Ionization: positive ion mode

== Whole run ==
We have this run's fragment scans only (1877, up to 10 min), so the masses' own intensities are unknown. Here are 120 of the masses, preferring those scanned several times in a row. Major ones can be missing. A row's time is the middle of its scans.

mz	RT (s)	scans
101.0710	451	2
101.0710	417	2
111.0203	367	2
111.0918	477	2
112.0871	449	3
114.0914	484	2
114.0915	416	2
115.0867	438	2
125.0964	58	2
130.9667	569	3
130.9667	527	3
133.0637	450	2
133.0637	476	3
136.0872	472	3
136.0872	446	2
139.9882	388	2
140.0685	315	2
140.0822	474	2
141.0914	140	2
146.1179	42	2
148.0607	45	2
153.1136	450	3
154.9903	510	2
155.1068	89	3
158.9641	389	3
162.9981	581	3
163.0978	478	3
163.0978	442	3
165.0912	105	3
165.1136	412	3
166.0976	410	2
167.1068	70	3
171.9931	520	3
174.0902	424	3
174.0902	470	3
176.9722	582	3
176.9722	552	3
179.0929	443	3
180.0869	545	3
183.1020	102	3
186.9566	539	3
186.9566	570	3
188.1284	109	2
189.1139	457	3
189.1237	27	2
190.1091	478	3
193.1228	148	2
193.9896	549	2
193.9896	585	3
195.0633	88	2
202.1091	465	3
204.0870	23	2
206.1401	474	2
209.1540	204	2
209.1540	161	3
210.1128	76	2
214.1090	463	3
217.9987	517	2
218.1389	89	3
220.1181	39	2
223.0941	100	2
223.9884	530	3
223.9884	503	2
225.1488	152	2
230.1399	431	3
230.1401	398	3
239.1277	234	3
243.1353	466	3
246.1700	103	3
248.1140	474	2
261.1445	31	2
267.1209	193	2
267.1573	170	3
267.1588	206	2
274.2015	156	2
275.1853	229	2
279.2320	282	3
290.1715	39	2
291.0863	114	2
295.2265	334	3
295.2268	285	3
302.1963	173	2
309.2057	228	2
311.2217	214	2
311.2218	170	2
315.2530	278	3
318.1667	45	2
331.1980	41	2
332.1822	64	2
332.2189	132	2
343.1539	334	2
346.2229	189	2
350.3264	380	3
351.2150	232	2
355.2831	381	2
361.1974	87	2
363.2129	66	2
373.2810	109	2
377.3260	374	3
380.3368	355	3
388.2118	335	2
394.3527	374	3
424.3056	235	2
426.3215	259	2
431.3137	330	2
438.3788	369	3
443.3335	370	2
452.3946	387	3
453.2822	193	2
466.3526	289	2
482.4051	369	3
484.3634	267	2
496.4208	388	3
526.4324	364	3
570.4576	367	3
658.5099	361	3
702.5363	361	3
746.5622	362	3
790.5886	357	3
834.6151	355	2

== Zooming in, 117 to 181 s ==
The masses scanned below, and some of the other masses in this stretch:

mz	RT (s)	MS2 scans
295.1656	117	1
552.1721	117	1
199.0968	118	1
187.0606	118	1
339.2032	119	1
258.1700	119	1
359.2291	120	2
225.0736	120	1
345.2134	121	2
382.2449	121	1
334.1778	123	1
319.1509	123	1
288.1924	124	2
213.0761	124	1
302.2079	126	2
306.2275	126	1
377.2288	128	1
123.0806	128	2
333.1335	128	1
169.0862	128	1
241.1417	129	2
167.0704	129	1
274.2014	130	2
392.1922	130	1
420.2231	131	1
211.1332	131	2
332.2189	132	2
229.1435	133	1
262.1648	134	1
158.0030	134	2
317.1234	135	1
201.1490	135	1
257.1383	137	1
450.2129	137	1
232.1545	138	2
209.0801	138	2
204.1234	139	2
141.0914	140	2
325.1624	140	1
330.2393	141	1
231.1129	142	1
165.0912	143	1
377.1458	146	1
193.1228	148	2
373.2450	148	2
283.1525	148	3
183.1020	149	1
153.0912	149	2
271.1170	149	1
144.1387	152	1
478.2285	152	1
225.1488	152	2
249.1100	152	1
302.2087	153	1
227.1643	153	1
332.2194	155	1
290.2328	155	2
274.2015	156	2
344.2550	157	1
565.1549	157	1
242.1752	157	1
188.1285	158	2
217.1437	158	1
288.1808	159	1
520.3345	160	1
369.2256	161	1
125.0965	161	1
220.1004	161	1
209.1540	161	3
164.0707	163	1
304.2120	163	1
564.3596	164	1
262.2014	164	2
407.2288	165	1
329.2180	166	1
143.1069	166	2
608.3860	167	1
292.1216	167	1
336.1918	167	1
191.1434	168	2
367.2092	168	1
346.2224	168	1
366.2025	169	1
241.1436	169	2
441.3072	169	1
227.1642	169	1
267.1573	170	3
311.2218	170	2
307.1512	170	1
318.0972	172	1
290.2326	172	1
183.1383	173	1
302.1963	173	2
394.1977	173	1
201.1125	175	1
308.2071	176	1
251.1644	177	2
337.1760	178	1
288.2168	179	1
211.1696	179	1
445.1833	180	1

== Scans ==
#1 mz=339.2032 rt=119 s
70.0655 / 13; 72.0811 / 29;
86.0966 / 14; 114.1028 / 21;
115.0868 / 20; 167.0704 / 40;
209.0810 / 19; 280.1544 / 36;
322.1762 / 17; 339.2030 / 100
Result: Likely formula C16H26N4O4 ([M+H]+, ion C16H27N4O4+). Confidence 0.92.
Assigned peaks:
339.2030 C16H27N4O4+ (precursor)
322.1762 C16H24N3O4+ loss of NH3
280.1544 C15H22NO4+ loss of CH5N3
209.0810 C11H13O4+
167.0704 C9H11O3+
115.0868 C5H11N2O+
114.1028 C5H12N3+
86.0966 C5H12N+
72.0811 C4H10N+
70.0655 C4H8N+
Chance of each structure for C16H26N4O4 [M+H]+:
COc1cc(CCC(=O)NCCCCN=C(N)N)cc(OC)c1O (in silico) (0.12)
none of these (0.88)

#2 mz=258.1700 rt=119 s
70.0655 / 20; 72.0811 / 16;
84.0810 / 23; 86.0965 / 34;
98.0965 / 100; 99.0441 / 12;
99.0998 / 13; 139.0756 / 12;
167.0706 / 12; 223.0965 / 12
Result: Tentative composition C13H24NO4+. Confidence 0.81.
Assigned peaks:
139.0756 C8H11O2+
99.0441 C5H7O2+
98.0965 C6H12N+
86.0965 C5H12N+
84.0810 C5H10N+
72.0811 C4H10N+
70.0655 C4H8N+

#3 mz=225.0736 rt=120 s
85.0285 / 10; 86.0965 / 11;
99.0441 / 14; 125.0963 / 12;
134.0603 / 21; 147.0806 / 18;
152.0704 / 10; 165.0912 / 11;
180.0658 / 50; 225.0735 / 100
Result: Small ions: 152.0704 C8H10NO2+, 125.0963 C8H13O+, 99.0441 C5H7O2+, 85.0285 C4H5O2+.

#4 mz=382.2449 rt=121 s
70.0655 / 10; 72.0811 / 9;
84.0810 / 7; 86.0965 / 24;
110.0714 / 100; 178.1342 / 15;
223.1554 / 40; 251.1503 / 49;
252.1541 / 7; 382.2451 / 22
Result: [M+H]+ of C18H31N5O4; a weak lead is CCC(C)C(NC(=O)C(Cc1cnc[nH]1)NC(=O)C(N)CC(C)C)C(=O)O or something close to it. Confidence 0.52.
Assigned peaks:
382.2451 C18H32N5O4+ (precursor)
251.1503 C12H19N4O2+
223.1554 C11H19N4O+
178.1342 C10H16N3+
110.0714 C5H8N3+
86.0965 C5H12N+
84.0810 C5H10N+
72.0811 C4H10N+
70.0655 C4H8N+

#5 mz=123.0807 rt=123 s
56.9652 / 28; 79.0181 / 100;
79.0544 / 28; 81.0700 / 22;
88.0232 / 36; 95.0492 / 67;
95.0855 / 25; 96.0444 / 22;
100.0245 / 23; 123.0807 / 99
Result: Likely formula C8H10O ([M+H]+, ion C8H11O+). Confidence 0.83.
Assigned peaks:
123.0807 C8H11O+ (precursor)
95.0855 C7H11+ loss of CO
95.0492 C6H7O+ loss of C2H4
81.0700 C6H9+ loss of C2H2O
79.0544 C6H7+ loss of C2H4O
79.0181 C5H3O+ loss of C3H8
Chance of each structure for C8H10O [M+H]+:
1-Phenylethanol, CC(O)c1ccccc1 (0.12)
2-Phenylethanol, OCCc1ccccc1 (0.05)
2-Methylbenzyl alcohol, Cc1ccccc1CO (0.05)
none of these (0.78)

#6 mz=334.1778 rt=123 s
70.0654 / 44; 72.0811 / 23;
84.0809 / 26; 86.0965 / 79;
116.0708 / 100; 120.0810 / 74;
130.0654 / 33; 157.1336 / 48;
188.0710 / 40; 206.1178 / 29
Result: Small ions: 157.1336 C8H17N2O+, 130.0654 C9H8N+, 120.0810 C8H10N+, 116.0708 C5H10NO2+, 86.0965 C5H12N+, 84.0809 C5H10N+, 72.0811 C4H10N+, 70.0654 C4H8N+.

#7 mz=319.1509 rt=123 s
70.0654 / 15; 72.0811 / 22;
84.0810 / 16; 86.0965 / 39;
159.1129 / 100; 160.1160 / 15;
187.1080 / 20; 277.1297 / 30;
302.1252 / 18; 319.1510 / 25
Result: Tentative composition C14H19N6O3+. A better scan would help confirm this. Confidence 0.72.
Assigned peaks:
319.1510 C14H19N6O3+ (precursor)
302.1252 C14H16N5O3+ loss of NH3
277.1297 C13H17N4O3+ loss of CH2N2
187.1080 C8H15N2O3+
159.1129 C7H15N2O2+
86.0965 C5H12N+
84.0810 C5H10N+
72.0811 C4H10N+
70.0654 C4H8N+

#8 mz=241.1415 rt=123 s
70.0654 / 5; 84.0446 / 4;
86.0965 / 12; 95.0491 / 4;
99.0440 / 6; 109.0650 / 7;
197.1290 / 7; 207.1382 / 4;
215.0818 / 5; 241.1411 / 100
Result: Small ions: 99.0440 C5H7O2+, 95.0491 C6H7O+, 86.0965 C5H12N+, 70.0654 C4H8N+.

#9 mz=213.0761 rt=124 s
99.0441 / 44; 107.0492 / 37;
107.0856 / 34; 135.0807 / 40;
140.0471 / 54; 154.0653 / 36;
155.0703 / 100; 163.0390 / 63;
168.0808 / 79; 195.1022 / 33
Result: Small ions: 155.0703 C8H11O3+, 135.0807 C9H11O+, 107.0856 C8H11+, 107.0492 C7H7O+, 99.0441 C5H7O2+.

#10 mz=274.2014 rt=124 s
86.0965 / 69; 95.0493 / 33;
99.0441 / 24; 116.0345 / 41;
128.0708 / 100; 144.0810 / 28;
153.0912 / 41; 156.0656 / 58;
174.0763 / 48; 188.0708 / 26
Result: Tentative composition C14H28NO4+. A better scan would help confirm this. Confidence 0.80.
Assigned peaks:
174.0763 C7H12NO4+
144.0810 C10H10N+
128.0708 C6H10NO2+
116.0345 C4H6NO3+
99.0441 C5H7O2+
95.0493 C6H7O+
86.0965 C5H12N+

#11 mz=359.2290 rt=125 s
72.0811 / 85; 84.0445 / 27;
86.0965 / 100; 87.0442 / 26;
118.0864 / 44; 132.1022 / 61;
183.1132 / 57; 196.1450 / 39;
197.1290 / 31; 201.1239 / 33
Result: [M+H]+ of C16H30N4O5; a weak lead is Gln-Val-Leu, CC(C)CC(NC(=O)C(NC(=O)C(N)CCC(N)=O)C(C)C)C(=O)O or something close to it. Confidence 0.51.
Assigned peaks:
201.1239 C9H17N2O3+
197.1290 C10H17N2O2+
196.1450 C10H18N3O+
183.1132 C9H15N2O2+
132.1022 C6H14NO2+
118.0864 C5H12NO2+
87.0442 C4H7O2+
86.0965 C5H12N+
84.0445 C4H6NO+
72.0811 C4H10N+
Chance of each structure for C16H30N4O5 [M+H]+:
Gln-Val-Leu, CC(C)CC(NC(=O)C(NC(=O)C(N)CCC(N)=O)C(C)C)C(=O)O (0.33)
Gln-Val-Ile, CCC(C)C(NC(=O)C(NC(=O)C(N)CCC(N)=O)C(C)C)C(=O)O (0.12)
none of these (0.55)

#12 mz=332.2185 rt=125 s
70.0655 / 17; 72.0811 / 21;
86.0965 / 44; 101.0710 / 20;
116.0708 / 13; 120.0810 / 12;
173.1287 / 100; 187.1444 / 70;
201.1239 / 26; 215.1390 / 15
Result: Likely formula C15H29N3O5 ([M+H]+, ion C15H30N3O5+). Confidence 0.95.
Assigned peaks:
215.1390 C10H19N2O3+
201.1239 C9H17N2O3+
187.1444 C9H19N2O2+
173.1287 C8H17N2O2+
120.0810 C8H10N+
116.0708 C5H10NO2+
101.0710 C4H9N2O+
86.0965 C5H12N+
72.0811 C4H10N+
70.0655 C4H8N+
Chance of each structure for C15H29N3O5 [M+H]+:
Thr-Val-Leu, CC(C)CC(NC(=O)C(NC(=O)C(N)C(C)O)C(C)C)C(=O)O (0.20)
Thr-Val-Ile, CCC(C)C(NC(=O)C(NC(=O)C(N)C(C)O)C(C)C)C(=O)O (0.14)
none of these (0.66)

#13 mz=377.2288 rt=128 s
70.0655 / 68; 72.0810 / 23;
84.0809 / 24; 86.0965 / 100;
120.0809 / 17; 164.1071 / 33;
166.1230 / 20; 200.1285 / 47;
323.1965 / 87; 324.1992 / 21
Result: Likely formula C17H32N2O7 ([M+H]+, ion C17H33N2O7+). Confidence 0.87.
Assigned peaks:
323.1965 C17H27N2O4+ loss of 3 H2O
200.1285 C10H18NO3+
166.1230 C10H16NO+
164.1071 C10H14NO+
120.0809 C8H10N+
86.0965 C5H12N+
84.0809 C5H10N+
72.0810 C4H10N+
70.0655 C4H8N+

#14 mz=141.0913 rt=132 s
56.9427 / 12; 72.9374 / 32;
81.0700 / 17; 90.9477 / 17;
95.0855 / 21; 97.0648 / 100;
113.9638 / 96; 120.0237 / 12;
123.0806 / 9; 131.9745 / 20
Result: The ion is C8H13O2+. Much of the strong signal is not assigned to this ion.

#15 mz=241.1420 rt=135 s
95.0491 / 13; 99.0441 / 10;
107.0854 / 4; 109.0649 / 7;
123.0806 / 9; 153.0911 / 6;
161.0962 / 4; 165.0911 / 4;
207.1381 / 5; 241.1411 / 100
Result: Small ions: 123.0806 C8H11O+, 109.0649 C7H9O+, 107.0854 C8H11+, 99.0441 C5H7O2+, 95.0491 C6H7O+.

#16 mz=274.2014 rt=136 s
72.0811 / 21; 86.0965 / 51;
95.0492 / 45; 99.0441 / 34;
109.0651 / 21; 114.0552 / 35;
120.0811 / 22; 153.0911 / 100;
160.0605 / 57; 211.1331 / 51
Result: Tentative composition C14H28NO4+. A better scan would help confirm this. Confidence 0.80.
Assigned peaks:
211.1331 C12H19O3+
160.0605 C6H10NO4+
120.0811 C8H10N+
114.0552 C5H8NO2+
109.0651 C7H9O+
99.0441 C5H7O2+
95.0492 C6H7O+
86.0965 C5H12N+
72.0811 C4H10N+

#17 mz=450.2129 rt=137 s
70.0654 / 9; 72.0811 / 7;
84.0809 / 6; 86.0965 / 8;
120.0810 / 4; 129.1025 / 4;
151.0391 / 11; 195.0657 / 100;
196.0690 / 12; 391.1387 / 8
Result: The ion is C23H32NO8+. Confidence 0.95.
Assigned peaks:
391.1387 C20H23O8+ loss of C3H9N
195.0657 C10H11O4+
151.0391 C8H7O3+
Chance of each structure for C23H32NO8 [M]+:
COc1cc(C(O)C(CO)Oc2ccc(C(=O)OCC[N+](C)(C)C)cc2OC)ccc1O (in silico) (0.17)
none of these (0.83)

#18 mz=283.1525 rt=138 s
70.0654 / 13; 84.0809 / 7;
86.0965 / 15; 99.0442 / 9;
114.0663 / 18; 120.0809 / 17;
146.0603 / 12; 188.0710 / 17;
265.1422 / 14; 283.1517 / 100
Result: Losses from the precursor: H2O to 265.1422. Small ions: 120.0809 C8H10N+, 114.0663 C4H8N3O+, 99.0442 C5H7O2+, 86.0965 C5H12N+, 84.0809 C5H10N+, 70.0654 C4H8N+.

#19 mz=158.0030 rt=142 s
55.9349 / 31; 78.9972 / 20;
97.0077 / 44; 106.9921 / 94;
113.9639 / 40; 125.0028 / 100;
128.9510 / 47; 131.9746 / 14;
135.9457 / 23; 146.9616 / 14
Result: Likely iron adduct ion: FeC5H10O2+. A better scan would help confirm this. Confidence 0.95.

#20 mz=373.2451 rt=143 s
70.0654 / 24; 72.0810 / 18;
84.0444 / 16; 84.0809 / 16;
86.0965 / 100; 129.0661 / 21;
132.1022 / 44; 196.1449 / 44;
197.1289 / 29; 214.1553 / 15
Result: Likely formula C17H32N4O5 ([M+H]+, ion C17H33N4O5+). Confidence 0.97.
Assigned peaks:
214.1553 C10H20N3O2+
197.1289 C10H17N2O2+
196.1449 C10H18N3O+
132.1022 C6H14NO2+
129.0661 C5H9N2O2+
86.0965 C5H12N+
84.0809 C5H10N+
84.0444 C4H6NO+
72.0810 C4H10N+
70.0654 C4H8N+
Chance of each structure for C17H32N4O5 [M+H]+:
Gln-Ile-Leu, CCC(C)C(NC(=O)C(N)CCC(N)=O)C(=O)NC(CC(C)C)C(=O)O (0.08)
Gln-Leu-Ile, CCC(C)C(NC(=O)C(CC(C)C)NC(=O)C(N)CCC(N)=O)C(=O)O (0.05)
Gln-Leu-Leu, CC(C)CC(NC(=O)C(CC(C)C)NC(=O)C(N)CCC(N)=O)C(=O)O (0.05)
none of these (0.82)

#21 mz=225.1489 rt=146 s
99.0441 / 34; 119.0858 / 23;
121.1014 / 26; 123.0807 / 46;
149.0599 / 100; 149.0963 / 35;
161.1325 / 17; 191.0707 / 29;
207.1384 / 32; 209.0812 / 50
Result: The ion is C13H21O3+. Confidence 1.00.
Assigned peaks:
207.1384 C13H19O2+ loss of H2O
161.1325 C12H17+ loss of CH2O2 + H2O
149.0963 C10H13O+ loss of C3H8O2
123.0807 C8H11O+
121.1014 C9H13+
119.0858 C9H11+
99.0441 C5H7O2+

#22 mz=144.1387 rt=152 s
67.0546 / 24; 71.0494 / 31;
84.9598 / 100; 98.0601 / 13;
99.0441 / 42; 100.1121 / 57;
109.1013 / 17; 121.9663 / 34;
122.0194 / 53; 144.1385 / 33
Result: The ion is C8H18NO+. Much of the strong signal is not assigned to this ion.

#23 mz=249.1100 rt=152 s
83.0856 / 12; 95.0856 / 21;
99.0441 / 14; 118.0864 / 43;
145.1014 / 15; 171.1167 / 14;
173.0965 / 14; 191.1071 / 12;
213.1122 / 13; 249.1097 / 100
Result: Small ions: 118.0864 C5H12NO2+, 99.0441 C5H7O2+, 95.0856 C7H11+, 83.0856 C6H11+.

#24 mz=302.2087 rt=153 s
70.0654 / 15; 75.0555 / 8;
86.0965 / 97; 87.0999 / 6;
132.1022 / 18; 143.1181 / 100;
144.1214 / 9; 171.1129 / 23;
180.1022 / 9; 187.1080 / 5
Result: Level 3: related to the [M+H]+ ion of Gly-Ile, CCC(C)C(N=C(O)CN)C(=O)O, with +C6H11NO (+113.0841 Da). Formula C14H27N3O4, [M+H]+. Treat the relationship as a lead only.
Assigned peaks:
171.1129 C8H15N2O2+
143.1181 C7H15N2O+
132.1022 C6H14NO2+
86.0965 C5H12N+
75.0555 C2H7N2O+
70.0654 C4H8N+

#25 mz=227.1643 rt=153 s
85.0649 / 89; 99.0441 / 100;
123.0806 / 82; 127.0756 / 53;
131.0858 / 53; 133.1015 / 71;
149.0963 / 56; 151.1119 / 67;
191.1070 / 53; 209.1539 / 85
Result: Losses from the precursor: H2O to 209.1539. Small ions: 151.1119 C10H15O+, 127.0756 C7H11O2+, 123.0806 C8H11O+, 99.0441 C5H7O2+, 85.0649 C5H9O+.

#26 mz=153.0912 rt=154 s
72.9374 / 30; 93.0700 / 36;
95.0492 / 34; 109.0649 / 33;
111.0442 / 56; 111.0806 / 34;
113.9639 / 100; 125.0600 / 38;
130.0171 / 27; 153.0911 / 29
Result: The ion is C9H13O2+. Confidence 1.00.
Assigned peaks:
153.0911 C9H13O2+ (precursor)
125.0600 C7H9O2+ loss of C2H4
111.0806 C7H11O+ loss of C2H2O
111.0442 C6H7O2+ loss of C3H6
109.0649 C7H9O+ loss of C2H4O
95.0492 C6H7O+ loss of C3H6O
93.0700 C7H9+ loss of C2H4O2

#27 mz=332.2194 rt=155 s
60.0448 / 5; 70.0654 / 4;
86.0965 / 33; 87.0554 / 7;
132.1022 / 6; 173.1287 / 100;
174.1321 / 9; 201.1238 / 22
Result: Likely formula C15H29N3O5 ([M+H]+, ion C15H30N3O5+). Confidence 0.99.
Assigned peaks:
201.1238 C9H17N2O3+
173.1287 C8H17N2O2+
132.1022 C6H14NO2+
87.0554 C3H7N2O+
86.0965 C5H12N+
70.0654 C4H8N+
60.0448 C2H6NO+
Chance of each structure for C15H29N3O5 [M+H]+:
Ser-Ile-Ile, CCC(C)C(NC(=O)C(NC(=O)C(N)CO)C(C)CC)C(=O)O (0.16)
Ser-Ile-Leu, CCC(C)C(NC(=O)C(N)CO)C(=O)NC(CC(C)C)C(=O)O (0.10)
Ser-Leu-Leu, CC(C)CC(NC(=O)C(CC(C)C)NC(=O)C(N)CO)C(=O)O (0.04)
Ser-Leu-Ile, CCC(C)C(NC(=O)C(CC(C)C)NC(=O)C(N)CO)C(=O)O (0.04)
none of these (0.66)

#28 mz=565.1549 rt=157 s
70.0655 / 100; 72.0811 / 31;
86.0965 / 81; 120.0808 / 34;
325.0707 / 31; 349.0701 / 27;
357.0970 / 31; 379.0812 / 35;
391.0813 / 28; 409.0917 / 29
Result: Small ions: 120.0808 C8H10N+, 86.0965 C5H12N+, 72.0811 C4H10N+, 70.0655 C4H8N+.

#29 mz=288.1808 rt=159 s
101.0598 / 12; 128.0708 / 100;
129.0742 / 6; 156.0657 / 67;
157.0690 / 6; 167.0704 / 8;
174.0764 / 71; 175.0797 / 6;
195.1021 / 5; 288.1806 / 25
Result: Likely formula C14H25NO5 ([M+H]+, ion C14H26NO5+). Confidence 0.88. Likely class: Carboxylic acids and derivatives.
Assigned peaks:
288.1806 C14H26NO5+ (precursor)
195.1021 C11H15O3+
174.0764 C7H12NO4+
156.0657 C7H10NO3+
128.0708 C6H10NO2+
101.0598 C5H9O2+

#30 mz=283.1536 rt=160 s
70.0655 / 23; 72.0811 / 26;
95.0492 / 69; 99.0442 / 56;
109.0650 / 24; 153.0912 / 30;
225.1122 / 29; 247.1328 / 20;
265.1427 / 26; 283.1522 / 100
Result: Losses from the precursor: H2O to 265.1427, 2 H2O to 247.1328. Small ions: 109.0650 C7H9O+, 99.0442 C5H7O2+, 95.0492 C6H7O+, 72.0811 C4H10N+, 70.0655 C4H8N+.

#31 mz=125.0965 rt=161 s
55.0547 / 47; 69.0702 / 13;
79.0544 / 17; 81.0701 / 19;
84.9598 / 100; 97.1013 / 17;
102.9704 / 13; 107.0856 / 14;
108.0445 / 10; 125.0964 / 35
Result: Tentative composition C8H13O+. Possibly formed in the source. Confidence 0.89.
Assigned peaks:
125.0964 C8H13O+ (precursor)
107.0856 C8H11+ loss of H2O
97.1013 C7H13+ loss of CO
81.0701 C6H9+ loss of C2H4O
79.0544 C6H7+ loss of C2H6O
69.0702 C5H9+ loss of C3H4O
55.0547 C4H7+ loss of C4H6O

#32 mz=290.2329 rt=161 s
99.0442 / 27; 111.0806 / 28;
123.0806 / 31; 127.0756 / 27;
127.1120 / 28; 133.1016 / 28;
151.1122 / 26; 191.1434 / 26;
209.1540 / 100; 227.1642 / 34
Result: Tentative composition C15H32NO4+. Confidence 0.81.
Assigned peaks:
227.1642 C13H23O3+
209.1540 C13H21O2+
191.1434 C13H19O+
151.1122 C10H15O+
133.1016 C10H13+
127.1120 C8H15O+
127.0756 C7H11O2+
123.0806 C8H11O+
111.0806 C7H11O+
99.0442 C5H7O2+

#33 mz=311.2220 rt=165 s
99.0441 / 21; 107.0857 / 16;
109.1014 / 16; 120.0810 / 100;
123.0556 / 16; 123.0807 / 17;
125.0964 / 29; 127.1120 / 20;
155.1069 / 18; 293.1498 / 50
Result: Small ions: 155.1069 C9H15O2+, 127.1120 C8H15O+, 125.0964 C8H13O+, 123.0807 C8H11O+, 120.0810 C8H10N+, 109.1014 C8H13+, 107.0857 C8H11+, 99.0441 C5H7O2+.

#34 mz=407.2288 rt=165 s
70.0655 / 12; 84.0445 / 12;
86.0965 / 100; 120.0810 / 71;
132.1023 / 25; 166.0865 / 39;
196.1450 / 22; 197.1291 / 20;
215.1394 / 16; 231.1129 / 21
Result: [M+H]+ of C20H30N4O5; a weak lead is Gln-Leu-Phe, CC(C)CC(NC(=O)C(N)CCC(N)=O)C(=O)NC(Cc1ccccc1)C(=O)O or something close to it. Confidence 0.52. Likely class: Polypeptides.
Assigned peaks:
231.1129 C13H15N2O2+
215.1394 C10H19N2O3+
197.1291 C10H17N2O2+
196.1450 C10H18N3O+
166.0865 C9H12NO2+
132.1023 C6H14NO2+
120.0810 C8H10N+
86.0965 C5H12N+
84.0445 C4H6NO+
70.0655 C4H8N+

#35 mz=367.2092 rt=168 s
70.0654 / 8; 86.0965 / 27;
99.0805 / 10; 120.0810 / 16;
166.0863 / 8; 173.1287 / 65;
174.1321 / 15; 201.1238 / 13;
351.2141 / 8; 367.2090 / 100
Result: Tentative formulas, best first: C16H27N6O4+ 0.87. The first would be C16H26N6O4 as [M+H]+. If C16H27N6O4+: assigned product ions: 201.1238 C9H17N2O3+, 173.1287 C8H17N2O2+, 166.0863 C9H12NO2+, 120.0810 C8H10N+, 99.0805 C6H11O+, 86.0965 C5H12N+, 70.0654 C4H8N+.

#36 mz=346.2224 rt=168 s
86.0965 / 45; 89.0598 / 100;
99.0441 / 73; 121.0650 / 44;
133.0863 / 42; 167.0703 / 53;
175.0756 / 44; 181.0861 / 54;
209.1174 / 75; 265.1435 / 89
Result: Tentative composition C17H32NO6+. Confidence 0.77.
Assigned peaks:
265.1435 C15H21O4+
181.0861 C10H13O3+
175.0756 C11H11O2+
167.0703 C9H11O3+
133.0863 C6H13O3+
121.0650 C8H9O+
99.0441 C5H7O2+
89.0598 C4H9O2+

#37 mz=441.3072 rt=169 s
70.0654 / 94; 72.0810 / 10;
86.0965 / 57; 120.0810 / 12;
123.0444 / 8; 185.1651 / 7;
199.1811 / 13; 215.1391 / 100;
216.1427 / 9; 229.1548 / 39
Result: Likely formula C22H40N4O5 ([M+H]+, ion C22H41N4O5+). Confidence 0.97.
Assigned peaks:
229.1548 C11H21N2O3+
215.1391 C10H19N2O3+
199.1811 C11H23N2O+
185.1651 C10H21N2O+
123.0444 C7H7O2+
120.0810 C8H10N+
86.0965 C5H12N+
72.0810 C4H10N+
70.0654 C4H8N+
Chance of each structure for C22H40N4O5 [M+H]+:
CCC(C)C(NC(=O)C(N)CC(C)C)C(=O)N1CCCC1C(=O)NC(C(=O)O)C(C)C (in silico) (0.04)
CC(C)CC(N)C(=O)NC(CC(C)C)C(=O)N1CCCC1C(=O)NC(C(=O)O)C(C)C (in silico) (0.03)
CCC(C)C(N)C(=O)NC(C(=O)N1CCCC1C(=O)NC(C(=O)O)C(C)C)C(C)CC (in silico) (0.03)
none of these (0.90)

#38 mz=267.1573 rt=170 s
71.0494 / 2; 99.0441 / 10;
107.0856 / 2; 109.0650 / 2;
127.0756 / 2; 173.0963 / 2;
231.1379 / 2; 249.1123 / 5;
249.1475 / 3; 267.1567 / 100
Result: Tentative composition C13H24NaO4+. A better scan would help confirm this. Confidence 0.76.
Assigned peaks:
267.1567 C13H24NaO4+ (precursor)
127.0756 C7H11O2+
109.0650 C7H9O+
107.0856 C8H11+
99.0441 C5H7O2+
71.0494 C4H7O+

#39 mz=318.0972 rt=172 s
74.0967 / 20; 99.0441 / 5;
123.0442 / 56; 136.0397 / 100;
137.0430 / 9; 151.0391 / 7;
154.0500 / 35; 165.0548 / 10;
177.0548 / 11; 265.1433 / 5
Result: Likely formula C16H15NO6 ([M+H]+, ion C16H16NO6+). Confidence 0.96.
Assigned peaks:
177.0548 C10H9O3+
165.0548 C9H9O3+
154.0500 C7H8NO3+
151.0391 C8H7O3+
136.0397 C7H6NO2+
123.0442 C7H7O2+
99.0441 C5H7O2+

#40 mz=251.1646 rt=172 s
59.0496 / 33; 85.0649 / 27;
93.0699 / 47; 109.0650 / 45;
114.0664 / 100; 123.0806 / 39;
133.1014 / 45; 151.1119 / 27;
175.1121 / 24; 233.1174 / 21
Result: The ion is C15H23O3+. Confidence 1.00.
Assigned peaks:
175.1121 C12H15O+ loss of C3H8O2
151.1119 C10H15O+
133.1014 C10H13+
123.0806 C8H11O+
109.0650 C7H9O+
93.0699 C7H9+
85.0649 C5H9O+
59.0496 C3H7O+

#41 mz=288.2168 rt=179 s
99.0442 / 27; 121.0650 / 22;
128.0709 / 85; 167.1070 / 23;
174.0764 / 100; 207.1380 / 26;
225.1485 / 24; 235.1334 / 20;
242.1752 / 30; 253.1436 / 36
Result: The ion is C15H30NO4+. Confidence 0.95.
Assigned peaks:
242.1752 C13H24NO3+ loss of C2H6O
225.1485 C13H21O3+
207.1380 C13H19O2+
174.0764 C7H12NO4+
121.0650 C8H9O+
99.0442 C5H7O2+

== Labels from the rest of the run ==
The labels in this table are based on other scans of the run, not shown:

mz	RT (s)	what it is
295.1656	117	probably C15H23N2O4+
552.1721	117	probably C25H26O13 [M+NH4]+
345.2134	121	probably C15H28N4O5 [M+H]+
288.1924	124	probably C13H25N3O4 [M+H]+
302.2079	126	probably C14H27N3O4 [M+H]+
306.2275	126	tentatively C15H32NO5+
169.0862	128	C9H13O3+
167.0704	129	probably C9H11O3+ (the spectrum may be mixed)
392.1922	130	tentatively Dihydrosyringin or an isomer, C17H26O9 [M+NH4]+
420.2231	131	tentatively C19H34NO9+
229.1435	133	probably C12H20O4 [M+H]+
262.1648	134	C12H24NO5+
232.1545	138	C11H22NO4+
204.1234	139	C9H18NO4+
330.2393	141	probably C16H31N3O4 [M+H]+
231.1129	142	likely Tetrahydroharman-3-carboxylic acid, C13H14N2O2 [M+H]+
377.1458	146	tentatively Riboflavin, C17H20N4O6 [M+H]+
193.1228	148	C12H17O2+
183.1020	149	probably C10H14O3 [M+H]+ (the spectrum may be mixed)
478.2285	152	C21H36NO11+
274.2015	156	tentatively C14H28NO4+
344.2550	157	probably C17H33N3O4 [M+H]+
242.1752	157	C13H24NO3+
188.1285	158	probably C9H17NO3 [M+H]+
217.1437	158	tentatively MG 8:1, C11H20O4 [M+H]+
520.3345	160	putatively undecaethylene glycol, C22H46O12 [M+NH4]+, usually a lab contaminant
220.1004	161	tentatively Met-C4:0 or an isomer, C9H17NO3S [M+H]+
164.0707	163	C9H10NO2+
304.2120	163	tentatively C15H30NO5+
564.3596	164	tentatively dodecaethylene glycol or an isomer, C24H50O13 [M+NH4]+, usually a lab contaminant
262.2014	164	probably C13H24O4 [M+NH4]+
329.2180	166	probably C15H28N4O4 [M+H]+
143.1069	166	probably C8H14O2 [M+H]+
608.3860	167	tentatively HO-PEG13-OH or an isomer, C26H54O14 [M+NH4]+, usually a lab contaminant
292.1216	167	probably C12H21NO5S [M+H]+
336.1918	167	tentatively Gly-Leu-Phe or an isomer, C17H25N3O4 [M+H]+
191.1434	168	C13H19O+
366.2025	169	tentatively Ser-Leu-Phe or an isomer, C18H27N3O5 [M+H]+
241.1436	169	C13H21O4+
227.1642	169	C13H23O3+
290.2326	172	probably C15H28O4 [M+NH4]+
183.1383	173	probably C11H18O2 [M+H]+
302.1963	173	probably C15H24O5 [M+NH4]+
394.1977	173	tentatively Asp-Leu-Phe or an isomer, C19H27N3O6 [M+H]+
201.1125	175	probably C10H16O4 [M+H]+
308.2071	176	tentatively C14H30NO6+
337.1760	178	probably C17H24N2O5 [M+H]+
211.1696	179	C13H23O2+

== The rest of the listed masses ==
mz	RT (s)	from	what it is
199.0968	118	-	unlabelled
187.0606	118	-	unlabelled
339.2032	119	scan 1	probably C16H26N4O4 [M+H]+
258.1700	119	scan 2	tentatively C13H24NO4+
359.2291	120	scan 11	tentatively Gln-Val-Leu or an isomer, C16H30N4O5 [M+H]+
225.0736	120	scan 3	unlabelled
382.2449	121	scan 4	tentatively CCC(C)C(NC(=O)C(Cc1cnc[nH]1)NC(=O)C(N)CC(C)C)C(=O)O or an isomer, C18H31N5O4 [M+H]+
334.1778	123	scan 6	unlabelled
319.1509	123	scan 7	tentatively C14H19N6O3+
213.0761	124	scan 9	unlabelled
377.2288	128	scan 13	probably C17H32N2O7 [M+H]+
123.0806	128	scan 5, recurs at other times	probably C8H10O [M+H]+ (perhaps background, or a peak's tail)
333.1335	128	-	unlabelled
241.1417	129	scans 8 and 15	unlabelled
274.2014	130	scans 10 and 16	tentatively C14H28NO4+
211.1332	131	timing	probably [M+H-H2O]+ of the molecule that gives 229.1435 (C12H20O4)
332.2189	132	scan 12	probably C15H29N3O5 [M+H]+
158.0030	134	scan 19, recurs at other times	probably an iron adduct ion (perhaps background, or a peak's tail)
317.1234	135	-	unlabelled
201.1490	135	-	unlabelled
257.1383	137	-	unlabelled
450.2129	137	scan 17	C23H32NO8+
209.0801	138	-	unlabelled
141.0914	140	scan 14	probably C8H13O2+ (the spectrum may be mixed)
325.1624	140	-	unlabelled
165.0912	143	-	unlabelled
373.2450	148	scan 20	probably C17H32N4O5 [M+H]+
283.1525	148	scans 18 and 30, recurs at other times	unlabelled (perhaps background, or a peak's tail)
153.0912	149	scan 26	C9H13O2+
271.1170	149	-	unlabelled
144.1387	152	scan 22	probably C8H18NO+ (the spectrum may be mixed)
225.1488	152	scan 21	C13H21O3+
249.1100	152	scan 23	unlabelled
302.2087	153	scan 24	probably C14H27N3O4 [M+H]+
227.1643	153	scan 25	unlabelled
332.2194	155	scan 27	probably C15H29N3O5 [M+H]+
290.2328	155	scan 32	tentatively C15H32NO4+
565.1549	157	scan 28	unlabelled
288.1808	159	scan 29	probably C14H25NO5 [M+H]+
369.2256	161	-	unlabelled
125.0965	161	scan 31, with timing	probably [M+H-H2O]+ of the molecule that gives 143.1069 (C8H14O2)
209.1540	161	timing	probably [M+H-2H2O]+ of the molecule that gives 262.2014 (C13H24O4)
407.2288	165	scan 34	tentatively Gln-Leu-Phe or an isomer, C20H30N4O5 [M+H]+
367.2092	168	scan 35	unlabelled
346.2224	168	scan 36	tentatively C17H32NO6+
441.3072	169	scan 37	probably C22H40N4O5 [M+H]+
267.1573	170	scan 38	tentatively C13H24NaO4+
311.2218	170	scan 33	unlabelled
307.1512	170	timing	probably [M+Na]+ of the molecule that gives 302.1963 (C15H24O5)
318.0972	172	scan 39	probably C16H15NO6 [M+H]+
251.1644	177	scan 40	C15H23O3+
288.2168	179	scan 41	C15H30NO4+
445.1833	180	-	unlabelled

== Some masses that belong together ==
- At 133 s, 2 masses probably come from one molecule, C12H20O4: 229.1435 [M+H]+ and 211.1332 [M+H-H2O]+.
- At 164 s, 2 masses probably come from one molecule, C13H24O4: 262.2014 [M+NH4]+ and 209.1540 [M+H-2H2O]+.
- At 166 s, 2 masses probably come from one molecule, C8H14O2: 143.1069 [M+H]+ and 125.0965 [M+H-H2O]+.
- At 173 s, 2 masses probably come from one molecule, C15H24O5: 302.1963 [M+NH4]+ and 307.1512 [M+Na]+.